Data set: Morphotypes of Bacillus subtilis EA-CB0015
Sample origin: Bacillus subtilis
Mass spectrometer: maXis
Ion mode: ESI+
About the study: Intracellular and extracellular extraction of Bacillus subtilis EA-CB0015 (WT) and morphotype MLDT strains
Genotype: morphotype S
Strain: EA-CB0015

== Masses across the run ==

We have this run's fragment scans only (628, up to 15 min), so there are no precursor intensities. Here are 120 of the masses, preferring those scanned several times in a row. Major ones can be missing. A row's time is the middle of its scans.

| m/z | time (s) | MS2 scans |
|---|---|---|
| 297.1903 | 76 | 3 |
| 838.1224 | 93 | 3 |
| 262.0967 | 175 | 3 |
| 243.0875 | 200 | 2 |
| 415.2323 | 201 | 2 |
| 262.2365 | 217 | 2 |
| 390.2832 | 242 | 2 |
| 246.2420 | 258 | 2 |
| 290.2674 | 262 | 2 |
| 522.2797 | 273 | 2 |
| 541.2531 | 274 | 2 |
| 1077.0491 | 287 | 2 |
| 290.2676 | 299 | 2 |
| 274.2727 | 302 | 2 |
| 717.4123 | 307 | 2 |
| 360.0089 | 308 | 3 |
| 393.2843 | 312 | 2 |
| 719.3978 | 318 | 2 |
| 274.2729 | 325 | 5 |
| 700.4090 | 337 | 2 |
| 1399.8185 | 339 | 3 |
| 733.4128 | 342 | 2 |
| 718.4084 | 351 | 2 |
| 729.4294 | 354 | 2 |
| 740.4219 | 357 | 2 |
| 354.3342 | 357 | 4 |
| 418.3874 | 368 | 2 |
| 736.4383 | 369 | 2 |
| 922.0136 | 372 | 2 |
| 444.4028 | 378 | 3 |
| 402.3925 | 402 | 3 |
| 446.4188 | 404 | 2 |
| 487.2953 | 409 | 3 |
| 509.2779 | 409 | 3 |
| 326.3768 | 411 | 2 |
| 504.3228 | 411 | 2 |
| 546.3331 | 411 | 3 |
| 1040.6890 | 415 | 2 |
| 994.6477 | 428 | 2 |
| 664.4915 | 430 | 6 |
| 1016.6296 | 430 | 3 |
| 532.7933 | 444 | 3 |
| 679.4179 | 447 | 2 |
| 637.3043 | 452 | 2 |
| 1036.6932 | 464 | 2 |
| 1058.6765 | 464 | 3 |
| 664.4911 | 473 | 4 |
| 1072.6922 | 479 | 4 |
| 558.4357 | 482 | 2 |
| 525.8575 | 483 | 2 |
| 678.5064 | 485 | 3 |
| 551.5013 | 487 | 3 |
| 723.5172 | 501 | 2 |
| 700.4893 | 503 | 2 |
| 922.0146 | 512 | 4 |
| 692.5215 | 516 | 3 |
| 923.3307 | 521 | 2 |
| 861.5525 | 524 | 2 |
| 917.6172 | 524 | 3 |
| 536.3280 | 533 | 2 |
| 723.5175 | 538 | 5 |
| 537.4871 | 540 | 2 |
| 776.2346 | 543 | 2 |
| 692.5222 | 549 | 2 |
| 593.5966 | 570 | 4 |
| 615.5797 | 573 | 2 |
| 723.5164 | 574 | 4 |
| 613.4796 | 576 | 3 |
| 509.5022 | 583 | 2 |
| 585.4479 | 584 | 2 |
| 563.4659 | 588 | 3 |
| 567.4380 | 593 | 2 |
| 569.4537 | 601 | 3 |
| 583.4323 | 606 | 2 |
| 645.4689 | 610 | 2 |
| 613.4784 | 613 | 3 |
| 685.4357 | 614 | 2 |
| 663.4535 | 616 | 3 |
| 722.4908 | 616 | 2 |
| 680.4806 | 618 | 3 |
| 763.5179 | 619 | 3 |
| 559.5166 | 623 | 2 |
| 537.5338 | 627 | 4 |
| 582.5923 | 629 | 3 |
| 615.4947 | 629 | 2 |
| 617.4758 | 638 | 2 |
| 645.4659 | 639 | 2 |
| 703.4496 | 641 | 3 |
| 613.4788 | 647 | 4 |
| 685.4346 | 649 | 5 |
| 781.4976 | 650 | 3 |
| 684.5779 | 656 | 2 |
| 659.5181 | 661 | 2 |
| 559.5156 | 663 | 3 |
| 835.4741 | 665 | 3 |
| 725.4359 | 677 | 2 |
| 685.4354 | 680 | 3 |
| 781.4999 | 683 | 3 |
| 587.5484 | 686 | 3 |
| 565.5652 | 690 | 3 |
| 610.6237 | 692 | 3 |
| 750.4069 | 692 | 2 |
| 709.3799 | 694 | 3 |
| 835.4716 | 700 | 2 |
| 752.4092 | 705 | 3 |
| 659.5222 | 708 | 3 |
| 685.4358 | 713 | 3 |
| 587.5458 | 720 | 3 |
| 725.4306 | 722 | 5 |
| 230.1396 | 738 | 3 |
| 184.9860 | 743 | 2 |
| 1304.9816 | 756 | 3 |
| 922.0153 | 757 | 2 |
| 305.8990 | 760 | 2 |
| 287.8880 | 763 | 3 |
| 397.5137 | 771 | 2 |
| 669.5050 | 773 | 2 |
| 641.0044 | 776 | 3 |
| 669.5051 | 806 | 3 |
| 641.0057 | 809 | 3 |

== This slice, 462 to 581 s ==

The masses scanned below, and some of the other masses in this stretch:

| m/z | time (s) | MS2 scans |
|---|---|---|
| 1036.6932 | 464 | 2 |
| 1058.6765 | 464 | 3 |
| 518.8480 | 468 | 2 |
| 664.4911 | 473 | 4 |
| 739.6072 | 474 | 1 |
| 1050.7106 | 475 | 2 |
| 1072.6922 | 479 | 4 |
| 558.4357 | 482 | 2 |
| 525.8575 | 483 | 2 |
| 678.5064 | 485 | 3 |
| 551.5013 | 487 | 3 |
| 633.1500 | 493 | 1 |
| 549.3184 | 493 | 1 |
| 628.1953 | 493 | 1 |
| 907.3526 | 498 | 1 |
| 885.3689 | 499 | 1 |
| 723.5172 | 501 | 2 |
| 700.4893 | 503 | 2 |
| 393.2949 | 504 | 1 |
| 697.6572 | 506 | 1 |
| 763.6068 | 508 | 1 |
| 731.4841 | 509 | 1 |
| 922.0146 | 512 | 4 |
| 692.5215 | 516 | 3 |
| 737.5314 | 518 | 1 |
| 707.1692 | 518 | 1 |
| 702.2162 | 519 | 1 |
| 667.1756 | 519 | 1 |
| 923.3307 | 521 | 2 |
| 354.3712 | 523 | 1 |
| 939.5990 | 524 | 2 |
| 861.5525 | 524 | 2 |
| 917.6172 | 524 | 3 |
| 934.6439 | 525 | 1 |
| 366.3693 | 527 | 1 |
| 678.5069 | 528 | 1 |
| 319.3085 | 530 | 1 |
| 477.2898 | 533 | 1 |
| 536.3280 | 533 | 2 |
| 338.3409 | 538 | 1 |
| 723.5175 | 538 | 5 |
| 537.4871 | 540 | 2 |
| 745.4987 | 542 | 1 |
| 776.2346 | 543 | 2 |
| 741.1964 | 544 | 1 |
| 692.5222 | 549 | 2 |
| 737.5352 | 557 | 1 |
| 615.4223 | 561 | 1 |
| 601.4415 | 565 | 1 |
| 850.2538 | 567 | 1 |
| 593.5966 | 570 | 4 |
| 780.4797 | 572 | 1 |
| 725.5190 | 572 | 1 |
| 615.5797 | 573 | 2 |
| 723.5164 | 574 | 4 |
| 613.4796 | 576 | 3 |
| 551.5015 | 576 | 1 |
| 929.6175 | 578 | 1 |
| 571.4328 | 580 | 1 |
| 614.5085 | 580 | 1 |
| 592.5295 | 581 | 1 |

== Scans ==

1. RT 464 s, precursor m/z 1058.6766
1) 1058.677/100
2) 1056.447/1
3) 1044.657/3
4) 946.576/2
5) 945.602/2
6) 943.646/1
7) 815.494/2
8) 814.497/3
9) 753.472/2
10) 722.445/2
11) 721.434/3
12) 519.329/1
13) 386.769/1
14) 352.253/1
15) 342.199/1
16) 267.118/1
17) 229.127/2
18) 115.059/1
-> C53H93N7NaO13+; most likely C53H93N7O13 as [M+Na]+. No structure assigned. Class: Peptidomimetics. A better scan would help confirm this.
Fragment ions:
352.253 C21H30N5+
1044.657 C52H91N7NaO13+ (loss of CH2)
1058.677 precursor

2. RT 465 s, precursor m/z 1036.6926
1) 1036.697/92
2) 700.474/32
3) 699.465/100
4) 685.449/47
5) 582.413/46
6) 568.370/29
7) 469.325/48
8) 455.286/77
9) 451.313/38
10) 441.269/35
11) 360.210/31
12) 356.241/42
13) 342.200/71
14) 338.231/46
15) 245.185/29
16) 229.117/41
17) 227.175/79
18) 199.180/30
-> Comes out with scan 1, and together they fit one molecule, C53H93N7O13, as [M+Na]+ there and [M+H]+ here. Tentatively Pumilacidin B, CC(C)CCCCCCCCCC1CC(=O)NC(CCC(=O)O)C(=O)NC(CC(C)C)C(=O)NC(CC(C)C)C(=O)NC(CC(C)C)C(=O)NC(CC(=O)O)C(=O)NC(CC(C)C)C(=O)NC(C(C)C)C(=O)O1 or a related isomer (C53H93N7O13, [M+H]+). Class: Peptidomimetics.
Fragment ions:
199.180 C11H23N2O+
227.175 C12H23N2O2+
1036.697 precursor

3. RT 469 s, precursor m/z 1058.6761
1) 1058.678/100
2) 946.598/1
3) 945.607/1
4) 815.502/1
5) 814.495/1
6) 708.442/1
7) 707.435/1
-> Comes out with scan 2, and together they fit one molecule, C53H93N7O13, as [M+H]+ there and [M+Na]+ here. So this ion is probably C53H93N7NaO13+.
Candidates for C53H93N7O13 [M+Na]+, with the chance of each:
Surfactin C, CC(C)CCCCCCCCCC1CC(O)=NC(CCC(=O)O)C(O)=NC(CC(C)C)C(O)=NC(CC(C)C)C(O)=NC(C(C)C)C(O)=NC(CC(=O)O)C(O)=NC(CC(C)C)C(O)=NC(CC(C)C)C(=O)O1, p=0.20
CCC(C)CCCCCCCCC1CC(O)=NC(CCC(=O)O)C(O)=NC(CC(C)C)C(O)=NC(CC(C)C)C(O)=NC(C(C)C)C(O)=NC(CC(=O)O)C(O)=NC(CC(C)C)C(O)=NC(CC(C)C)C(=O)O1, p=0.06
Esperin, CCCCCCCCCCCCC1CC(=O)NC(CCC(=O)O)C(=O)NC(CC(C)C)C(=O)NC(CC(C)C)C(=O)NC(C(C)C)C(=O)NC(C(=O)NC(CC(C)C)C(=O)NC(CC(C)C)C(=O)O)CC(=O)O1, p=0.03
something else, p=0.71

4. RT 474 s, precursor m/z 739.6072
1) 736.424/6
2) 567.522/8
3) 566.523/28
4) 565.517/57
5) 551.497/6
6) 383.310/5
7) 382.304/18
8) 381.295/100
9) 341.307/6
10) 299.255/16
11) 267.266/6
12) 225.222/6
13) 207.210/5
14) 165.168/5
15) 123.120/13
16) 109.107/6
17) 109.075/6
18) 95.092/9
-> Ion formula C42H84NaO8+; adduct and structure open. A better scan would help confirm this.

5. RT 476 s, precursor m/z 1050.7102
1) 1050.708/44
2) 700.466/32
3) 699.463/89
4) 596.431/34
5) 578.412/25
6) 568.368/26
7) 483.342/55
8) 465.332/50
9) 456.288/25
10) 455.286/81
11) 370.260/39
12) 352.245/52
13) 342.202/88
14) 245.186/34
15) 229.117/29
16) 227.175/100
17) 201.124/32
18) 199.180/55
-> C54H96N7O13+; most likely C54H95N7O13 as [M+H]+. No structure assigned.
Fragment ions:
199.180 C11H23N2O+
201.124 C9H17N2O3+
227.175 C12H23N2O2+
245.186 C12H25N2O3+
1050.708 precursor

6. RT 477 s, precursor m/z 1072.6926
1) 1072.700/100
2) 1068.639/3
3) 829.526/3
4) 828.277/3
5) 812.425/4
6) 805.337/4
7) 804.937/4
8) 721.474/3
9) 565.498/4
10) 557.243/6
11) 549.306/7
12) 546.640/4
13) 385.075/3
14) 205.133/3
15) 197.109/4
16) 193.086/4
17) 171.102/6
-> Comes out with scan 5, and together they fit one molecule, C54H95N7O13, as [M+H]+ there and [M+Na]+ here. That would make the ion C54H95N7NaO13+.

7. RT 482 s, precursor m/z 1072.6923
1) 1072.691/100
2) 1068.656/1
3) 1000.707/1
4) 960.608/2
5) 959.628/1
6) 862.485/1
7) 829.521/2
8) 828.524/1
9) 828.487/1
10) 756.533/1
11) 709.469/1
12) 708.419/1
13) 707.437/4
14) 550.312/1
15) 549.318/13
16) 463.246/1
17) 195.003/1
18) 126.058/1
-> Appears at about the same time as scan 5, and together they fit one molecule, C54H95N7O13, as [M+H]+ there and [M+Na]+ here. So this ion is probably C54H95N7NaO13+.

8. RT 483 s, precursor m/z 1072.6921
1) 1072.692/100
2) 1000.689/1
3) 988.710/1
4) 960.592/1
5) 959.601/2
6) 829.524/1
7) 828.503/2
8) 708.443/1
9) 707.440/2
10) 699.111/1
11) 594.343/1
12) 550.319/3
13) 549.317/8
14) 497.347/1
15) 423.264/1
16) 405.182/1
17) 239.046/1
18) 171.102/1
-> Elutes with scan 5, and together they fit one molecule, C54H95N7O13, as [M+H]+ there and [M+Na]+ here. The ion is then C54H95N7NaO13+.

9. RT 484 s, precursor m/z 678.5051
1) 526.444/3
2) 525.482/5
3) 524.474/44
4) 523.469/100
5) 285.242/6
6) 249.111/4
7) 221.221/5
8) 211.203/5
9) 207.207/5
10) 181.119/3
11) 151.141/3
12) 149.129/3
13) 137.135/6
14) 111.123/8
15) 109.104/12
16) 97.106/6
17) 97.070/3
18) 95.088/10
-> Ion formula C36H73NO8P+; adduct and structure open. A better scan would help confirm this.
Fragment ions:
285.242 C17H33O3+

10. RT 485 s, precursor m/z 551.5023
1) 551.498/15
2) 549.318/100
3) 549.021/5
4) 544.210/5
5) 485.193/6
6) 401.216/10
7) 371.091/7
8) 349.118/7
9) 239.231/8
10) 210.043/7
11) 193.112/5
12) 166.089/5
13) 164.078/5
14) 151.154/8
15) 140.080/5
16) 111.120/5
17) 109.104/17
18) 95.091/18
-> Tentative composition C35H67O4+. Some main peaks are unassigned, so the spectrum may be mixed.

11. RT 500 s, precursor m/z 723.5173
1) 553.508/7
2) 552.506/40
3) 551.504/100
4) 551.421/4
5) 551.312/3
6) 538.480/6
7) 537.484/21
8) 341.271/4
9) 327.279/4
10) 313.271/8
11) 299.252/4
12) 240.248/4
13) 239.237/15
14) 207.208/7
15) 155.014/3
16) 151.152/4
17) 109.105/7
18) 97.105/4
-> Tentative composition C38H76O10P+.
Fragment ions:
239.237 C16H31O+
341.271 C20H37O4+
551.504 C35H67O4+

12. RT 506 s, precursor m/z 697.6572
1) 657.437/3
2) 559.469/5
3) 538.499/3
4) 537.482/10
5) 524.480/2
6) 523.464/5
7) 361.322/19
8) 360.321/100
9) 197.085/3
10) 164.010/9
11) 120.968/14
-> Ion formula C44H86N2NaO2+; adduct and structure open.

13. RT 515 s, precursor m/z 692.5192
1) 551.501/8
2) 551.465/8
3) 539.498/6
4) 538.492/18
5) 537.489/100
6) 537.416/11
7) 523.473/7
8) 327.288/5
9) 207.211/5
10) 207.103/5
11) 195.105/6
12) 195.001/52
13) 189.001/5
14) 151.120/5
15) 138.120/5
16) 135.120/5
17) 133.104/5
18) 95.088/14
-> C37H75NO8P+; most likely C37H71O8P as [M+NH4]+. No structure assigned.
Fragment ions:
207.103 C12H15O3+
207.211 C15H27+
327.288 C20H39O3+
523.473 C33H63O4+
537.489 C34H65O4+

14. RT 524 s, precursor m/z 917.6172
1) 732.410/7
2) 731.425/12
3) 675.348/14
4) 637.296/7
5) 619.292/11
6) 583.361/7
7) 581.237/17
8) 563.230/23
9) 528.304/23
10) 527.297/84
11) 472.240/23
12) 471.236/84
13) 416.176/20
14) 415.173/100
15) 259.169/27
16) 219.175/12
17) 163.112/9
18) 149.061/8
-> [M+H]+ of C56H84O10, probably CC(C)(C)c1cc(CCC(=O)OCC(CO)(COC(=O)CCc2cc(C(C)(C)C)c(O)c(C(C)(C)C)c2)COC(=O)CCc2cc(C(C)(C)C)c(O)c(C(C)(C)C)c2)cc(C(C)(C)C)c1O.
Candidates for C56H84O10 [M+H]+, with the chance of each:
CC(C)(C)c1cc(CCC(=O)OCC(CO)(COC(=O)CCc2cc(C(C)(C)C)c(O)c(C(C)(C)C)c2)COC(=O)CCc2cc(C(C)(C)C)c(O)c(C(C)(C)C)c2)cc(C(C)(C)C)c1O, p=0.72
something else, p=0.28
Fragment ions:
149.061 C9H9O2+
163.112 C11H15O+
219.175 C15H23O+
259.169 C17H23O2+
563.230 C32H35O9+
581.237 C32H37O10+
583.361 C35H51O7+
619.292 C36H43O9+

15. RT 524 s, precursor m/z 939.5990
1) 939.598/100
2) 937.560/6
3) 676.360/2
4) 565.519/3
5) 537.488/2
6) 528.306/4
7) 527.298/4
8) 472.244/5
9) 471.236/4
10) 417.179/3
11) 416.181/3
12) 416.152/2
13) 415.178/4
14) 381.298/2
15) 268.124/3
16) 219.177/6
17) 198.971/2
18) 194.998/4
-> Comes out with scan 14, and the two masses fit one molecule, C56H84O10, as [M+H]+ there and [M+Na]+ here. The ion is then C56H84NaO10+.
Fragment ions:
219.177 C15H23O+
415.178 C23H27O7+
417.179 C19H29O10+
939.598 precursor

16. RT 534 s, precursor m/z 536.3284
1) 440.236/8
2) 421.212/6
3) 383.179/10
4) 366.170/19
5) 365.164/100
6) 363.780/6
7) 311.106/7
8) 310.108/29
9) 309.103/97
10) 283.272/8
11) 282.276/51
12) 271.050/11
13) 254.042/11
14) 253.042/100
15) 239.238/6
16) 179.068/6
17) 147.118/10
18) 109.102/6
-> Low-mass fragments fit 147.118 C11H15+, 109.102 C8H13+.

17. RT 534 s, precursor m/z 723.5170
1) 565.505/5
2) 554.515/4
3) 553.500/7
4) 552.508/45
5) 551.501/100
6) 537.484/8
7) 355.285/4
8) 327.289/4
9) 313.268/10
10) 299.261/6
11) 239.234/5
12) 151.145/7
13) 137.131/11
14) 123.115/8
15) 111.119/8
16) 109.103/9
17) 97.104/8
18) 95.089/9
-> C38H76O10P+; most likely C38H75O10P as [M+H]+. No structure assigned. A better scan would help confirm this.
Fragment ions:
299.261 C18H35O3+
327.289 C20H39O3+

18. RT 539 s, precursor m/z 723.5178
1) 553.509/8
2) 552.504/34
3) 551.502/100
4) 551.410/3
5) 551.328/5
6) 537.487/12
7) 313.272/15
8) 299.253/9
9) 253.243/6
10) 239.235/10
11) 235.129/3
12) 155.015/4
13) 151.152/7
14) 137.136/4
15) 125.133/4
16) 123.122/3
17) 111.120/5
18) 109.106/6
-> Tentative composition C38H76O10P+.
Fragment ions:
125.133 C9H17+
537.487 C34H65O4+
551.502 C35H67O4+

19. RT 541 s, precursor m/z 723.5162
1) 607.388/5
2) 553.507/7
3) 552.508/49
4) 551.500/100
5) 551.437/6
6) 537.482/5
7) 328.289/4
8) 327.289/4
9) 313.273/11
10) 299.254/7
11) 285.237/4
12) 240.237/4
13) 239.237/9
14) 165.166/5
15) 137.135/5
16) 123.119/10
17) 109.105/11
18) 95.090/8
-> Tentative composition C38H76O10P+.
Fragment ions:
239.237 C16H31O+
313.273 C19H37O3+

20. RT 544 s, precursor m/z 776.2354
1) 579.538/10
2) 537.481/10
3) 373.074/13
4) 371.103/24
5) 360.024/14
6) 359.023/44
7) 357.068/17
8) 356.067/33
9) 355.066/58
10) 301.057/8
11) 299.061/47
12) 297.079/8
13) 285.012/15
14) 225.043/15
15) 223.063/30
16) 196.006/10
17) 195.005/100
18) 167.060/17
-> Reads as siloxane background ion. A better scan would help confirm this.

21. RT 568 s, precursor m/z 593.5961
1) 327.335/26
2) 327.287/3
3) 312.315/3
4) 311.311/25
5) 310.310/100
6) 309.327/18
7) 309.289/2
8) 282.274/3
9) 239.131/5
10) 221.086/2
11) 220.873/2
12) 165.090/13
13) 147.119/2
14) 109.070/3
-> [M+H]+ of C38H76N2O2; probably CCCCCCCCCCCCCCCCCC(=O)NCCNC(=O)CCCCCCCCCCCCCCCCC or a near isomer.
Fragment ions:
165.090 C10H13O2+
309.327 C20H41N2+
310.310 C20H40NO+
327.335 C20H43N2O+

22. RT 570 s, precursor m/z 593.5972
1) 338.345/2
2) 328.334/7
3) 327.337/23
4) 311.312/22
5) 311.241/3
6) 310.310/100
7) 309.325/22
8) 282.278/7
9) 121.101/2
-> [M+H]+ of C38H76N2O2; probably CCCCCCCCCCCCCCCCCC(=O)NCCNC(=O)CCCCCCCCCCCCCCCCC or a near isomer.
Fragment ions:
282.278 C18H36NO+
309.325 C20H41N2+
310.310 C20H40NO+
327.337 C20H43N2O+

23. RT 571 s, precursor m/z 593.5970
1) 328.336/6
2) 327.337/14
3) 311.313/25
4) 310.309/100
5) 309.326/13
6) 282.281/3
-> [M+H]+ of C38H76N2O2; probably CCCCCCCCCCCCCCCCCC(=O)NCCNC(=O)CCCCCCCCCCCCCCCCC or a near isomer.
Fragment ions:
309.326 C20H41N2+
310.309 C20H40NO+
327.337 C20H43N2O+

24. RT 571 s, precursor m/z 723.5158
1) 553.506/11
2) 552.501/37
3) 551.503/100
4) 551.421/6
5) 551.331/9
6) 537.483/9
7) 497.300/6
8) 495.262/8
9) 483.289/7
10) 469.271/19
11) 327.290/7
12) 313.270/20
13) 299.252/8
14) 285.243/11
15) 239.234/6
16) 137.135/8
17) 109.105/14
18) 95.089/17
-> Tentative composition C38H76O10P+.
Fragment ions:
285.243 C17H33O3+
327.290 C20H39O3+
551.331 C27H52O9P+
551.503 C35H67O4+

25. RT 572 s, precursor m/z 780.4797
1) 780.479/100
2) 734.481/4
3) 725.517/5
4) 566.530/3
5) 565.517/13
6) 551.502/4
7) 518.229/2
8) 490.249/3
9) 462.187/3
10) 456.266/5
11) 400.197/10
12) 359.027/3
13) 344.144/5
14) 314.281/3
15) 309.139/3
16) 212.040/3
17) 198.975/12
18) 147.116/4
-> Precursor loses CH2O2 to 734.481.

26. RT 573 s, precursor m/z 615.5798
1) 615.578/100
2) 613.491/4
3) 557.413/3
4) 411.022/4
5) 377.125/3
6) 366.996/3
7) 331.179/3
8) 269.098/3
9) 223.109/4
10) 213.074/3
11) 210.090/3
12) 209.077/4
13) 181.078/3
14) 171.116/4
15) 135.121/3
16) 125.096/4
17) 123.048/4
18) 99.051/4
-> Elutes with scan 21, and the two masses fit one molecule, C38H76N2O2, as [M+H]+ there and [M+Na]+ here. So this ion is probably C38H76N2NaO2+.

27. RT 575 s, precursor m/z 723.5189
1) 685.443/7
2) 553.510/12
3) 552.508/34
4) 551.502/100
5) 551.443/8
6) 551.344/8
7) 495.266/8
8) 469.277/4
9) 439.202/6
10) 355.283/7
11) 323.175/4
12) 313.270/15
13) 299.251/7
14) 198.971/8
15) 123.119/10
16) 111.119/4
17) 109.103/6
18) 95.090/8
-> C38H76O10P+; most likely C38H75O10P as [M+H]+. No structure assigned. Class: Glycerophospholipids.
Fragment ions:
109.103 C8H13+
123.119 C9H15+
355.283 C21H39O4+
551.443 C30H64O6P+
551.502 C35H67O4+

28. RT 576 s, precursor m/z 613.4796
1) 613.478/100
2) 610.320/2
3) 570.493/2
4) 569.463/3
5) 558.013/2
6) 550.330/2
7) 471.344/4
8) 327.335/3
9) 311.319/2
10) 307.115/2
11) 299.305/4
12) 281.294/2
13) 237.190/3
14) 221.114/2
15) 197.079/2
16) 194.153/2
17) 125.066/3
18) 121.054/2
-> Tentative composition C37H66NaO5+. This ion alone may not settle the call.

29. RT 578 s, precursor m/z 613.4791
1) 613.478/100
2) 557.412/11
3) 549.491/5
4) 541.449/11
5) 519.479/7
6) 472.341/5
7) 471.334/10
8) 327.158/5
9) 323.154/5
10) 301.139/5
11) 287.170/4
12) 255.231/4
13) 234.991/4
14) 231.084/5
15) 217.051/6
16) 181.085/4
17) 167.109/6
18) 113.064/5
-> Tentative composition C37H66NaO5+. This ion alone may not settle the call.

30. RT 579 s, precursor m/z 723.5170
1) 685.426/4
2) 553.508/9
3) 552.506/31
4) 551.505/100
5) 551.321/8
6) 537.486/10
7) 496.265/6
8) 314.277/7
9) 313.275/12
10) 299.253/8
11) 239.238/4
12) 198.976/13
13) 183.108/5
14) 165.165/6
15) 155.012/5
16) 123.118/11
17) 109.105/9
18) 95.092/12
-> C38H76O10P+; most likely C38H75O10P as [M+H]+. No structure assigned. Class: Glycerophospholipids.
Fragment ions:
123.118 C9H15+
155.012 C3H8O5P+
165.165 C12H21+
239.238 C16H31O+
313.275 C19H37O3+
537.486 C34H65O4+
551.505 C35H67O4+

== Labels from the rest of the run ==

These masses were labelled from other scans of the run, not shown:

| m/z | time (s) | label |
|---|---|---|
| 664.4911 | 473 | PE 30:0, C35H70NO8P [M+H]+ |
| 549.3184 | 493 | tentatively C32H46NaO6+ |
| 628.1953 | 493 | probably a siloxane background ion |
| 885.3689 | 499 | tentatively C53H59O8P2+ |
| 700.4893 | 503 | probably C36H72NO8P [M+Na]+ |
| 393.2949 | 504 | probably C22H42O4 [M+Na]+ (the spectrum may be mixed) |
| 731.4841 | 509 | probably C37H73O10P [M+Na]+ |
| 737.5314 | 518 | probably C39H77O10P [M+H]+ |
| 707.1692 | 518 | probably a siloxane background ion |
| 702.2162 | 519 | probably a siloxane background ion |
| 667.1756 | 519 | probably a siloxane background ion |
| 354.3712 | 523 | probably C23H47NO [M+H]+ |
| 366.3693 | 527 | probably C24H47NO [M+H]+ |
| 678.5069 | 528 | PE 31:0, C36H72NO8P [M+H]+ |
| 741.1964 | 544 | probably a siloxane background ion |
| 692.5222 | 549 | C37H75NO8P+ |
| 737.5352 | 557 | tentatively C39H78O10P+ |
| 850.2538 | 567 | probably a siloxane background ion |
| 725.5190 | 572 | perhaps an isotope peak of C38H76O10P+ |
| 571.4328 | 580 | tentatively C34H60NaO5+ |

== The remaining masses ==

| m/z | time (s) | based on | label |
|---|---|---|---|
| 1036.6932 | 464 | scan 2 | tentatively Pumilacidin B or an isomer, C53H93N7O13 [M+H]+ |
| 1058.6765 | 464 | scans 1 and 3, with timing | probably [M+Na]+ of the molecule that gives 1036.6932 (tentatively Pumilacidin B or an isomer) |
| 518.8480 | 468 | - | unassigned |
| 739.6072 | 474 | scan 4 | probably C42H84NaO8+ |
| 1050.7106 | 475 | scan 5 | probably C54H95N7O13 [M+H]+ |
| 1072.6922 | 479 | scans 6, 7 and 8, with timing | probably [M+Na]+ of the molecule that gives 1050.7106 (C54H95N7O13) |
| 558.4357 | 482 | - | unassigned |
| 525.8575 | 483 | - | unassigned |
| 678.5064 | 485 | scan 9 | probably C36H73NO8P+ |
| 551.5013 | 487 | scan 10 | tentatively C35H67O4+ (the spectrum may be mixed) |
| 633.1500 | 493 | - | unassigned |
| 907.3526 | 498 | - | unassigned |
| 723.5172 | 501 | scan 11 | tentatively C38H76O10P+ |
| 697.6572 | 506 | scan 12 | probably C44H86N2NaO2+ |
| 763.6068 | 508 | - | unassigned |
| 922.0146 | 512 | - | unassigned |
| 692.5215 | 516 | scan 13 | probably C37H71O8P [M+NH4]+ |
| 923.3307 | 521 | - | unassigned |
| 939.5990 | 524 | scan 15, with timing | probably [M+Na]+ of the molecule that gives 917.6172 (C56H84O10), usually a lab contaminant |
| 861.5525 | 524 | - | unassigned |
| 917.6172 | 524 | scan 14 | likely CC(C)(C)c1cc(CCC(=O)OCC(CO)(COC(=O)CCc2cc(C(C)(C)C)c(O)c(C(C)(C)C)c2)COC(=O)CCc2cc(C(C)(C)C)c(O)c(C(C)(C)C)c2)cc(C(C)(C)C)c1O, C56H84O10 [M+H]+, usually a lab contaminant |
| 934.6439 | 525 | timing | probably [M+NH4]+ of the molecule that gives 917.6172 (C56H84O10), usually a lab contaminant |
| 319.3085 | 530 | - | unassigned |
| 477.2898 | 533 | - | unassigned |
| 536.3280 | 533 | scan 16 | unassigned |
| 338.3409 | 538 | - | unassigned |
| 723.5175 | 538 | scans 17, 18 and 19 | probably C38H75O10P [M+H]+ |
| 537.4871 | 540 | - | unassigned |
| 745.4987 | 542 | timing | probably [M+Na]+ of the molecule that gives 723.5175 (C38H75O10P) |
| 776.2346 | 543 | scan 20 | probably a siloxane background ion |
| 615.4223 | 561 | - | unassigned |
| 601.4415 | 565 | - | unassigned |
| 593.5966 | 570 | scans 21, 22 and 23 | likely CCCCCCCCCCCCCCCCCC(=O)NCCNC(=O)CCCCCCCCCCCCCCCCC or an isomer, C38H76N2O2 [M+H]+, usually a lab contaminant |
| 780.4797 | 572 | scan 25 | unassigned |
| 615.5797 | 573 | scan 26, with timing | probably [M+Na]+ of the molecule that gives 593.5966 (C38H76N2O2), usually a lab contaminant |
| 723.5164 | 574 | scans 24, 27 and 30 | probably C38H75O10P [M+H]+ |
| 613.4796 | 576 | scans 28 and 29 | tentatively C37H66NaO5+ |
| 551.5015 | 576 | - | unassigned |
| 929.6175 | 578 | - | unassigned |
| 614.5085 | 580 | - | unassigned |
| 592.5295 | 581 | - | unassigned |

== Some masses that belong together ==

- At 464 s, 2 masses probably come from one molecule, tentatively Pumilacidin B or an isomer (C53H93N7O13): 1036.6932 [M+H]+ and 1058.6765 [M+Na]+.
- At 475 s, 2 masses probably come from one molecule, C54H95N7O13: 1050.7106 [M+H]+ and 1072.6922 [M+Na]+.
- At 524 s, 3 masses probably come from one molecule, likely CC(C)(C)c1cc(CCC(=O)OCC(CO)(COC(=O)CCc2cc(C(C)(C)C)c(O)c(C(C)(C)C)c2)COC(=O)CCc2cc(C(C)(C)C)c(O)c(C(C)(C)C)c2)cc(C(C)(C)C)c1O (C56H84O10), usually a lab contaminant: 917.6172 [M+H]+, 939.5990 [M+Na]+ and 934.6439 [M+NH4]+.
- At 538 s, 2 masses probably come from one molecule, C38H75O10P: 723.5175 [M+H]+ and 745.4987 [M+Na]+.
- At 570 s, 2 masses probably come from one molecule, likely CCCCCCCCCCCCCCCCCC(=O)NCCNC(=O)CCCCCCCCCCCCCCCCC or an isomer (C38H76N2O2), usually a lab contaminant: 593.5966 [M+H]+ and 615.5797 [M+Na]+.